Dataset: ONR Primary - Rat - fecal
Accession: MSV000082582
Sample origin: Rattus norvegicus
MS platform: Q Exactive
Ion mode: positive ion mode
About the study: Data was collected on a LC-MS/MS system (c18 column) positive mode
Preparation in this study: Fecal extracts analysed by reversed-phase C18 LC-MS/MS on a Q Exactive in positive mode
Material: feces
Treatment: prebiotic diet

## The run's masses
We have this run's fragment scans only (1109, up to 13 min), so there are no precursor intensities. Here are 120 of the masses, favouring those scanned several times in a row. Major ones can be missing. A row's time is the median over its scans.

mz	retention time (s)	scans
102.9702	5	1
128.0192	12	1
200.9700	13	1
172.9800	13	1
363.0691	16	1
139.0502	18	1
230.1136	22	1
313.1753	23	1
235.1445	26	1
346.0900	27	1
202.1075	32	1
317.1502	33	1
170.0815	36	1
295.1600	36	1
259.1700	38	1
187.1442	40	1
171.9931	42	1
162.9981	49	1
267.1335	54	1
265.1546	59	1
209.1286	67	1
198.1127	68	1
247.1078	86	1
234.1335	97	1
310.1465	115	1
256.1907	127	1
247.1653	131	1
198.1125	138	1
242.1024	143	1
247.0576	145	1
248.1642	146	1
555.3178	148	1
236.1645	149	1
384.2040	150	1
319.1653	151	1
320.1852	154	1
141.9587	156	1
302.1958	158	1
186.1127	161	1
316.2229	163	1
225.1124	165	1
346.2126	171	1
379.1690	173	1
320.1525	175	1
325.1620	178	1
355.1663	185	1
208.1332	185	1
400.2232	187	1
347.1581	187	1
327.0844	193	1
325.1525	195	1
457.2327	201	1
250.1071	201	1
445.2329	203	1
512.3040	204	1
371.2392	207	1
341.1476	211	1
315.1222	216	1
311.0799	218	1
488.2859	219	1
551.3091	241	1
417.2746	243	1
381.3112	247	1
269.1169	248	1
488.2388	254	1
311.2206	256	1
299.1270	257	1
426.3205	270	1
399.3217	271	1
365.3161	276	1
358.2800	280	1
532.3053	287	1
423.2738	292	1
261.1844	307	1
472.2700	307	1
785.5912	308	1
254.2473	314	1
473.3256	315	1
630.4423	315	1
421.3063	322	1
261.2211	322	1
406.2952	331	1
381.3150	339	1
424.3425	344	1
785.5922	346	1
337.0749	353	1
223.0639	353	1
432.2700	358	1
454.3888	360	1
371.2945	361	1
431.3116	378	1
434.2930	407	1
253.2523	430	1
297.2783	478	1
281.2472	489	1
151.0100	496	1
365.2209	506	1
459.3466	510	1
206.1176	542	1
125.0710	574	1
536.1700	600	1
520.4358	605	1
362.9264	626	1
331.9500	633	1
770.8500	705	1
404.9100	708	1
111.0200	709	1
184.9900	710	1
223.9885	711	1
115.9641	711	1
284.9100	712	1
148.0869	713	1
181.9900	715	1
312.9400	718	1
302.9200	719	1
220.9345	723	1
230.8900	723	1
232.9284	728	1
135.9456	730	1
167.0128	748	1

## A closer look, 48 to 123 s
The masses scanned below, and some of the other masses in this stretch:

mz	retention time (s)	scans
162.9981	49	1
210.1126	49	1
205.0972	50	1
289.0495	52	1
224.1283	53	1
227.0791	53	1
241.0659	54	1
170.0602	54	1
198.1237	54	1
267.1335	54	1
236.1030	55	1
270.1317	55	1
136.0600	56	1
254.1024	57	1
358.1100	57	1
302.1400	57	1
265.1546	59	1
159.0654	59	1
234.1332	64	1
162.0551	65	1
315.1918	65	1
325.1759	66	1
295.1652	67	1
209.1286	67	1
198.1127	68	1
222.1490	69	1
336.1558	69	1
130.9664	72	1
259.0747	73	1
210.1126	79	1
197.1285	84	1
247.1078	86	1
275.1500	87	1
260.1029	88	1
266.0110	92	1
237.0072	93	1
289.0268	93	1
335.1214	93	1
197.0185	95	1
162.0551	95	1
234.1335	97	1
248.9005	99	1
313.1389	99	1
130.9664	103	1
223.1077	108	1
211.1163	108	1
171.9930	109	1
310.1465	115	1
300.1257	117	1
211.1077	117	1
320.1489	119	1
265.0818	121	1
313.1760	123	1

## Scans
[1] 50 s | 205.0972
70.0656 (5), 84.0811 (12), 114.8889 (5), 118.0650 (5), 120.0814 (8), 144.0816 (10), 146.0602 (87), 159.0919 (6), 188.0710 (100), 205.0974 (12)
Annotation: Neutral formula C11H12N2O2 ([M+H]+); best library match Tryptophan, SMILES NC(Cc1c[nH]c2ccccc12)C(=O)O. Alternative with the same formula: O=C(O)CNCc1c[nH]c2ccccc12.
Assigned peaks:
m/z 205.0974 C11H13N2O2+ (precursor)
m/z 188.0710 C11H10NO2+ loss of NH3
m/z 159.0919 C10H11N2+ loss of CH2O2
m/z 146.0602 C9H8NO+ loss of C2H5NO
m/z 144.0816 C10H10N+ loss of CH3NO2
m/z 118.0650 C8H8N+ loss of C3H5NO2

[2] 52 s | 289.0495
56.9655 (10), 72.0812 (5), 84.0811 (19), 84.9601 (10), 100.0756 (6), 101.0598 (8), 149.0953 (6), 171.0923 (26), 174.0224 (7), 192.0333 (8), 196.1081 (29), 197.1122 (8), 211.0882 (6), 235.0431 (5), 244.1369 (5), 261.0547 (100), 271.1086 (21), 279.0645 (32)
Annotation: Precursor loses CO to 261.0547. Low-mass fragments fit 84.0811 C5H10N+.

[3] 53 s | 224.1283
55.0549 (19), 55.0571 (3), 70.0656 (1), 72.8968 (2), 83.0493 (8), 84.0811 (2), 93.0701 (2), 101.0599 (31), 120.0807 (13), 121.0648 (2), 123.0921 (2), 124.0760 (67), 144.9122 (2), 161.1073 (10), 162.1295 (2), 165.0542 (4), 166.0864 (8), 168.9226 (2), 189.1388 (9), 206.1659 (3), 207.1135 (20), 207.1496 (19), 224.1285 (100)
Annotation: The ion is C12H18NO3+. This scan alone may not settle the call. Estimated probability 0.93.
Assigned peaks:
m/z 224.1285 C12H18NO3+ (precursor)
m/z 166.0864 C9H12NO2+ loss of C3H6O
m/z 165.0542 C9H9O3+ loss of C3H9N
m/z 124.0760 C7H10NO+
m/z 120.0807 C8H10N+
m/z 101.0599 C5H9O2+
m/z 83.0493 C5H7O+
m/z 55.0549 C4H7+

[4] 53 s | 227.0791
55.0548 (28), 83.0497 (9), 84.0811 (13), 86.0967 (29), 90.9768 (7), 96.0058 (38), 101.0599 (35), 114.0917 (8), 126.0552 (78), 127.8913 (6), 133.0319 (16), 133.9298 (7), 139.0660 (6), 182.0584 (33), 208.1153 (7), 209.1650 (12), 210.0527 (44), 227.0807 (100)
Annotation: Elutes with scan 1, and the two masses fit one molecule, C11H12N2O2, as [M+H]+ there and [M+Na]+ here. [M+Na]+ of C11H12N2O2, probably Tryptophan, NC(Cc1c[nH]c2ccccc12)C(=O)O. This scan alone may not settle the call. Estimated probability 0.77.
Chance of each structure for C11H12N2O2 [M+Na]+:
77% Tryptophan, NC(Cc1c[nH]c2ccccc12)C(=O)O
23% none of these
Assigned peaks:
m/z 227.0807 C11H12N2NaO2+ (precursor)
m/z 210.0527 C11H9NNaO2+ loss of NH3
m/z 182.0584 C10H9NNaO+ loss of CH3NO
m/z 126.0552 C6H8NO2+
m/z 101.0599 C5H9O2+
m/z 96.0058 C2H3NNaO2+
m/z 84.0811 C5H10N+
m/z 83.0497 C5H7O+
m/z 55.0548 C4H7+

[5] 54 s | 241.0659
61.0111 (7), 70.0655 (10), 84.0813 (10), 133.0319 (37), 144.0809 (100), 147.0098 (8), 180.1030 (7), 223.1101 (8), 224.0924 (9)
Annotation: Low-mass fragments fit 144.0809 C10H10N+, 84.0813 C5H10N+, 70.0655 C4H8N+.

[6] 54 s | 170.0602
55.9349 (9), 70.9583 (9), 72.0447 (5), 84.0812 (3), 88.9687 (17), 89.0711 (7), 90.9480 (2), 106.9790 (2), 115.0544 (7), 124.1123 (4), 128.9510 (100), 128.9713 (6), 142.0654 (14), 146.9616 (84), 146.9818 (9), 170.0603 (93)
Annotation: The ion is C11H8NO+. Much of the strong signal is not assigned to this ion.

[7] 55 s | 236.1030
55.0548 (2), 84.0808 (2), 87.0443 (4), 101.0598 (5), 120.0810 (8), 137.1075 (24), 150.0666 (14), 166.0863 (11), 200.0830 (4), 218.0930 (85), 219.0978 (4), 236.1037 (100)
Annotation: Ion C11H14N3O3+, likely [M+H]+ of C11H13N3O3; structure open. Estimated probability 0.84.
Chance of each structure for C11H13N3O3 [M+H]+:
37% 4-[(2-oxo-1,3-dihydrobenzimidazol-5-yl)amino]butanoic acid, O=C(O)CCCNc1ccc2[nH]c(=O)[nH]c2c1
63% none of these
Assigned peaks:
m/z 236.1037 C11H14N3O3+ (precursor)
m/z 218.0930 C11H12N3O2+ loss of H2O
m/z 200.0830 C11H10N3O+ loss of 2 H2O
m/z 166.0863 C9H12NO2+ loss of C2H2N2O
m/z 150.0666 C7H8N3O+ loss of C4H6O2
m/z 137.1075 C8H13N2+ loss of C3HNO3
m/z 120.0810 C8H10N+
m/z 101.0598 C5H9O2+
m/z 87.0443 C4H7O2+

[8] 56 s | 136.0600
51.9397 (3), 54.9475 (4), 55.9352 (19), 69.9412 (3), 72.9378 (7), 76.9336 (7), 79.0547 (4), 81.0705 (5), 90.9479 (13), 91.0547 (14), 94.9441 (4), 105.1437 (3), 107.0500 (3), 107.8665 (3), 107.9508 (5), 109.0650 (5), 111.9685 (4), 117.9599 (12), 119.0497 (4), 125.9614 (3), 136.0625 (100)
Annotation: Unassigned.

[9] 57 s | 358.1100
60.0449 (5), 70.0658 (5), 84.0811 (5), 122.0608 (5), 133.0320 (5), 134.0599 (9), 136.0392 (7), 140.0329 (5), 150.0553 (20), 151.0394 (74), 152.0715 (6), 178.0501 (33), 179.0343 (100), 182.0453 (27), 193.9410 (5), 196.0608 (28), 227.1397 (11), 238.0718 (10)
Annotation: Low-mass fragments fit 152.0715 C8H10NO2+, 122.0608 C7H8NO+, 70.0658 C4H8N+.

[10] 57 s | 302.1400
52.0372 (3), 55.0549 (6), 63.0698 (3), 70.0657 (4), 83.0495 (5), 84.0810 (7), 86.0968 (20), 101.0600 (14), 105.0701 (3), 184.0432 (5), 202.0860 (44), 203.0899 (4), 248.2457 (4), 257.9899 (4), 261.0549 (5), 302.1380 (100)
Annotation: Best ion formula, uncertain: C17H20NO4+. This scan alone may not settle the call. Estimated probability 0.69.
Assigned peaks:
m/z 302.1380 C17H20NO4+ (precursor)
m/z 202.0860 C12H12NO2+
m/z 105.0701 C8H9+
m/z 101.0600 C5H9O2+
m/z 86.0968 C5H12N+
m/z 84.0810 C5H10N+
m/z 83.0495 C5H7O+
m/z 70.0657 C4H8N+
m/z 55.0549 C4H7+

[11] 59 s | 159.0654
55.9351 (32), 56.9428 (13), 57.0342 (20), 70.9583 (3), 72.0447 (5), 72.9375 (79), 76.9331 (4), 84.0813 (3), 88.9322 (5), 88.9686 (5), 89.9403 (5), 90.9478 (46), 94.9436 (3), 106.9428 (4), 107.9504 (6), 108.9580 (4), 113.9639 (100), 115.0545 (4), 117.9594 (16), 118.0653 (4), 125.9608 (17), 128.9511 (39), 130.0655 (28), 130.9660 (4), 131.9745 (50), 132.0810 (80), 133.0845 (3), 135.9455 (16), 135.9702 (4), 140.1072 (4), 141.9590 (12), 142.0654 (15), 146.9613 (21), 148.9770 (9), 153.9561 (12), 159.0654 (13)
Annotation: Best ion formula, uncertain: C7H11O4+. The call may need more than this one scan. Much of the strong signal is not assigned to this ion.

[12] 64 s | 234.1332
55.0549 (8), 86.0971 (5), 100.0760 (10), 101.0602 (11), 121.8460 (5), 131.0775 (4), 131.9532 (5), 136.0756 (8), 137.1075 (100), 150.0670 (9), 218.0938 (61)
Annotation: Best ion formula, uncertain: C10H20NO5+. This ion alone may not settle the call. Much of the strong signal is not assigned to this ion.

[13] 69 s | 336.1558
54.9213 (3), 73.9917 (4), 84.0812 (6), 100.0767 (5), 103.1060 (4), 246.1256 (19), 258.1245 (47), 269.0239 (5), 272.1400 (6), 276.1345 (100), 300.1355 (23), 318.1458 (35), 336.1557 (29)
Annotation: Ion C16H22N3O5+, likely [M+H]+ of C16H21N3O5; structure open. Estimated probability 0.92.
Assigned peaks:
m/z 336.1557 C16H22N3O5+ (precursor)
m/z 318.1458 C16H20N3O4+ loss of H2O
m/z 300.1355 C16H18N3O3+ loss of 2 H2O
m/z 276.1345 C14H18N3O3+ loss of C2H4O2
m/z 272.1400 C15H18N3O2+ loss of CH2O2 + H2O
m/z 258.1245 C14H16N3O2+ loss of C2H6O3
m/z 246.1256 C15H18O3+•
m/z 100.0767 C5H10NO+
m/z 84.0812 C5H10N+

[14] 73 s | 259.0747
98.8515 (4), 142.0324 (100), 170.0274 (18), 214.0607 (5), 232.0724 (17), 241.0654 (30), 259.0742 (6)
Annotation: Ion C10H15N2O4S+, likely [M+H]+ of C10H14N2O4S; structure open. Estimated probability 0.95.
Assigned peaks:
m/z 259.0742 C10H15N2O4S+ (precursor)
m/z 241.0654 C10H13N2O3S+ loss of H2O
m/z 170.0274 C7H8NO2S+ loss of C3H7NO2
m/z 142.0324 C6H8NOS+

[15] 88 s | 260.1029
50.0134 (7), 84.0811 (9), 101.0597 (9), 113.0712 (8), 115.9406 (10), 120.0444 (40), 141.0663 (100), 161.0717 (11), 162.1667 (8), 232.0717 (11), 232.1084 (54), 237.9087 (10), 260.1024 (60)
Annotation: Best ion formula, uncertain: C13H14N3O3+. This ion alone may not settle the call. Estimated probability 0.69.
Assigned peaks:
m/z 260.1024 C13H14N3O3+ (precursor)
m/z 232.1084 C12H14N3O2+ loss of CO
m/z 232.0717 C11H10N3O3+ loss of C2H4
m/z 161.0717 C9H9N2O+ loss of C4H5NO2
m/z 141.0663 C6H9N2O2+
m/z 120.0444 C7H6NO+
m/z 113.0712 C5H9N2O+
m/z 101.0597 C5H9O2+
m/z 84.0811 C5H10N+

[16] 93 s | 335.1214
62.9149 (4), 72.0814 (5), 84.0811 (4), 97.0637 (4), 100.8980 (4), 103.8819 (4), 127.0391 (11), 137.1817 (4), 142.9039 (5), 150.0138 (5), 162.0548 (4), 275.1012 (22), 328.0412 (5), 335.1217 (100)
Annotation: The ion is C14H20N2NaO6+. This ion alone may not settle the call. Estimated probability 0.92.
Assigned peaks:
m/z 335.1217 C14H20N2NaO6+ (precursor)
m/z 275.1012 C12H16N2NaO4+ loss of C2H4O2
m/z 162.0548 C9H8NO2+
m/z 127.0391 C6H7O3+
m/z 84.0811 C5H10N+
m/z 72.0814 C4H10N+

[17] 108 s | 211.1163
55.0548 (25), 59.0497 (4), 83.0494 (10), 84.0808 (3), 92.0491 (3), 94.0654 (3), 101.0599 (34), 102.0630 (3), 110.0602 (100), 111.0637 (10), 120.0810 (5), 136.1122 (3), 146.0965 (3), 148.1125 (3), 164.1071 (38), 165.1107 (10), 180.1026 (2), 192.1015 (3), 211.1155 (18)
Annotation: Low-mass fragments fit 83.0494 C5H7O+, 55.0548 C4H7+.

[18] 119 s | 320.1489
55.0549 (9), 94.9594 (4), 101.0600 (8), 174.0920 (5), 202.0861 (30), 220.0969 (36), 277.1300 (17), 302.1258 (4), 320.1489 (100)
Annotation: Best ion formula, uncertain: C17H22NO5+. Estimated probability 0.60.
Assigned peaks:
m/z 320.1489 C17H22NO5+ (precursor)
m/z 277.1300 C15H19NO4+•
m/z 220.0969 C12H14NO3+
m/z 202.0861 C12H12NO2+
m/z 174.0920 C11H12NO+
m/z 101.0600 C5H9O2+
m/z 55.0549 C4H7+

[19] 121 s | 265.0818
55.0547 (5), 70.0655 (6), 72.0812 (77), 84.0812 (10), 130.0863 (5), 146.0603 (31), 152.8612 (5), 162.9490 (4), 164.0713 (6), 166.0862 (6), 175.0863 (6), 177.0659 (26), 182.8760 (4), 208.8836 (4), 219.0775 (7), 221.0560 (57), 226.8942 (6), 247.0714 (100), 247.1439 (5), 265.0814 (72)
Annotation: Best ion formula, uncertain: C12H13N2O5+. Estimated probability 0.64.
Assigned peaks:
m/z 265.0814 C12H13N2O5+ (precursor)
m/z 247.0714 C12H11N2O4+ loss of H2O
m/z 221.0560 C10H9N2O4+ loss of C2H4O
m/z 219.0775 C11H11N2O3+ loss of CH2O2
m/z 177.0659 C9H9N2O2+ loss of C3H4O3
m/z 175.0863 C10H11N2O+ loss of C2H2O4
m/z 166.0862 C9H12NO2+ loss of C3HNO3
m/z 164.0713 C9H10NO2+
m/z 146.0603 C9H8NO+
m/z 70.0655 C4H8N+
m/z 55.0547 C4H7+

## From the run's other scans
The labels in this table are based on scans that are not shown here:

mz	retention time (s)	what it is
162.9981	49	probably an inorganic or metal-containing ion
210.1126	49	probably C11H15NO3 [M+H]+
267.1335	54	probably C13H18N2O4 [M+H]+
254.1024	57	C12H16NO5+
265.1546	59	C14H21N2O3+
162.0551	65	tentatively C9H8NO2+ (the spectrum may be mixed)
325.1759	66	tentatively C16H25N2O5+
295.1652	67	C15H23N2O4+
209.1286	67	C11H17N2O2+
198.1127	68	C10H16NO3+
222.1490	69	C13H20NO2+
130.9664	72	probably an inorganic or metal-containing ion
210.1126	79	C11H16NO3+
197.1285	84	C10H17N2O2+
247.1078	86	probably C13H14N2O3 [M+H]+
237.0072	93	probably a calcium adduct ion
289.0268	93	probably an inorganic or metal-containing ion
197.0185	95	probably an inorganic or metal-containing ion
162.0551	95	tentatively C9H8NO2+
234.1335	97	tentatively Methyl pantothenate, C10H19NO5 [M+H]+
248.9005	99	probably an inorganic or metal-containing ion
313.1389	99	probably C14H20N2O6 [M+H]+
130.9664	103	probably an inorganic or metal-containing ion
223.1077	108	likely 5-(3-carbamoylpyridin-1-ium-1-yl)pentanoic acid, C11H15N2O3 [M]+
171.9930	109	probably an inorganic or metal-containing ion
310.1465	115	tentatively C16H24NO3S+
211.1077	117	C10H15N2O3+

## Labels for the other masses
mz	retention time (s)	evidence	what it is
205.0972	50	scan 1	putatively Tryptophan or an isomer, C11H12N2O2 [M+H]+
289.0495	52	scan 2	not assigned
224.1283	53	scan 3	probably C12H18NO3+
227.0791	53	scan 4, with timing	probably [M+Na]+ of the molecule that gives 205.0972 (putatively Tryptophan or an isomer)
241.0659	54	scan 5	not assigned
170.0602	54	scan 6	probably C11H8NO+ (the spectrum may be mixed)
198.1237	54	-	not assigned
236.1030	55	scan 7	probably C11H13N3O3 [M+H]+
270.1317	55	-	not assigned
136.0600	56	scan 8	not assigned
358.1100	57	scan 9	not assigned
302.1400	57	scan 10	tentatively C17H20NO4+
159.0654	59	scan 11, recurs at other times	tentatively C7H11O4+ (the spectrum may be mixed) (perhaps background, or a peak's tail)
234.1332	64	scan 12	tentatively C10H20NO5+ (the spectrum may be mixed)
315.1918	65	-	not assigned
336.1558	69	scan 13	probably C16H21N3O5 [M+H]+
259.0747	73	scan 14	probably C10H14N2O4S [M+H]+
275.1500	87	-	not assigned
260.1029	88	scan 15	tentatively C13H14N3O3+
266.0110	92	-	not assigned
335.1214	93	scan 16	probably C14H20N2NaO6+
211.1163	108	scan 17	not assigned
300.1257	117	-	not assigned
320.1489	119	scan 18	tentatively C17H22NO5+
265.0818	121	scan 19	tentatively C12H13N2O5+
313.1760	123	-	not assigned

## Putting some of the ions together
- At 50 s, 2 masses probably come from one molecule, putatively Tryptophan or an isomer (C11H12N2O2): 205.0972 [M+H]+ and 227.0791 [M+Na]+.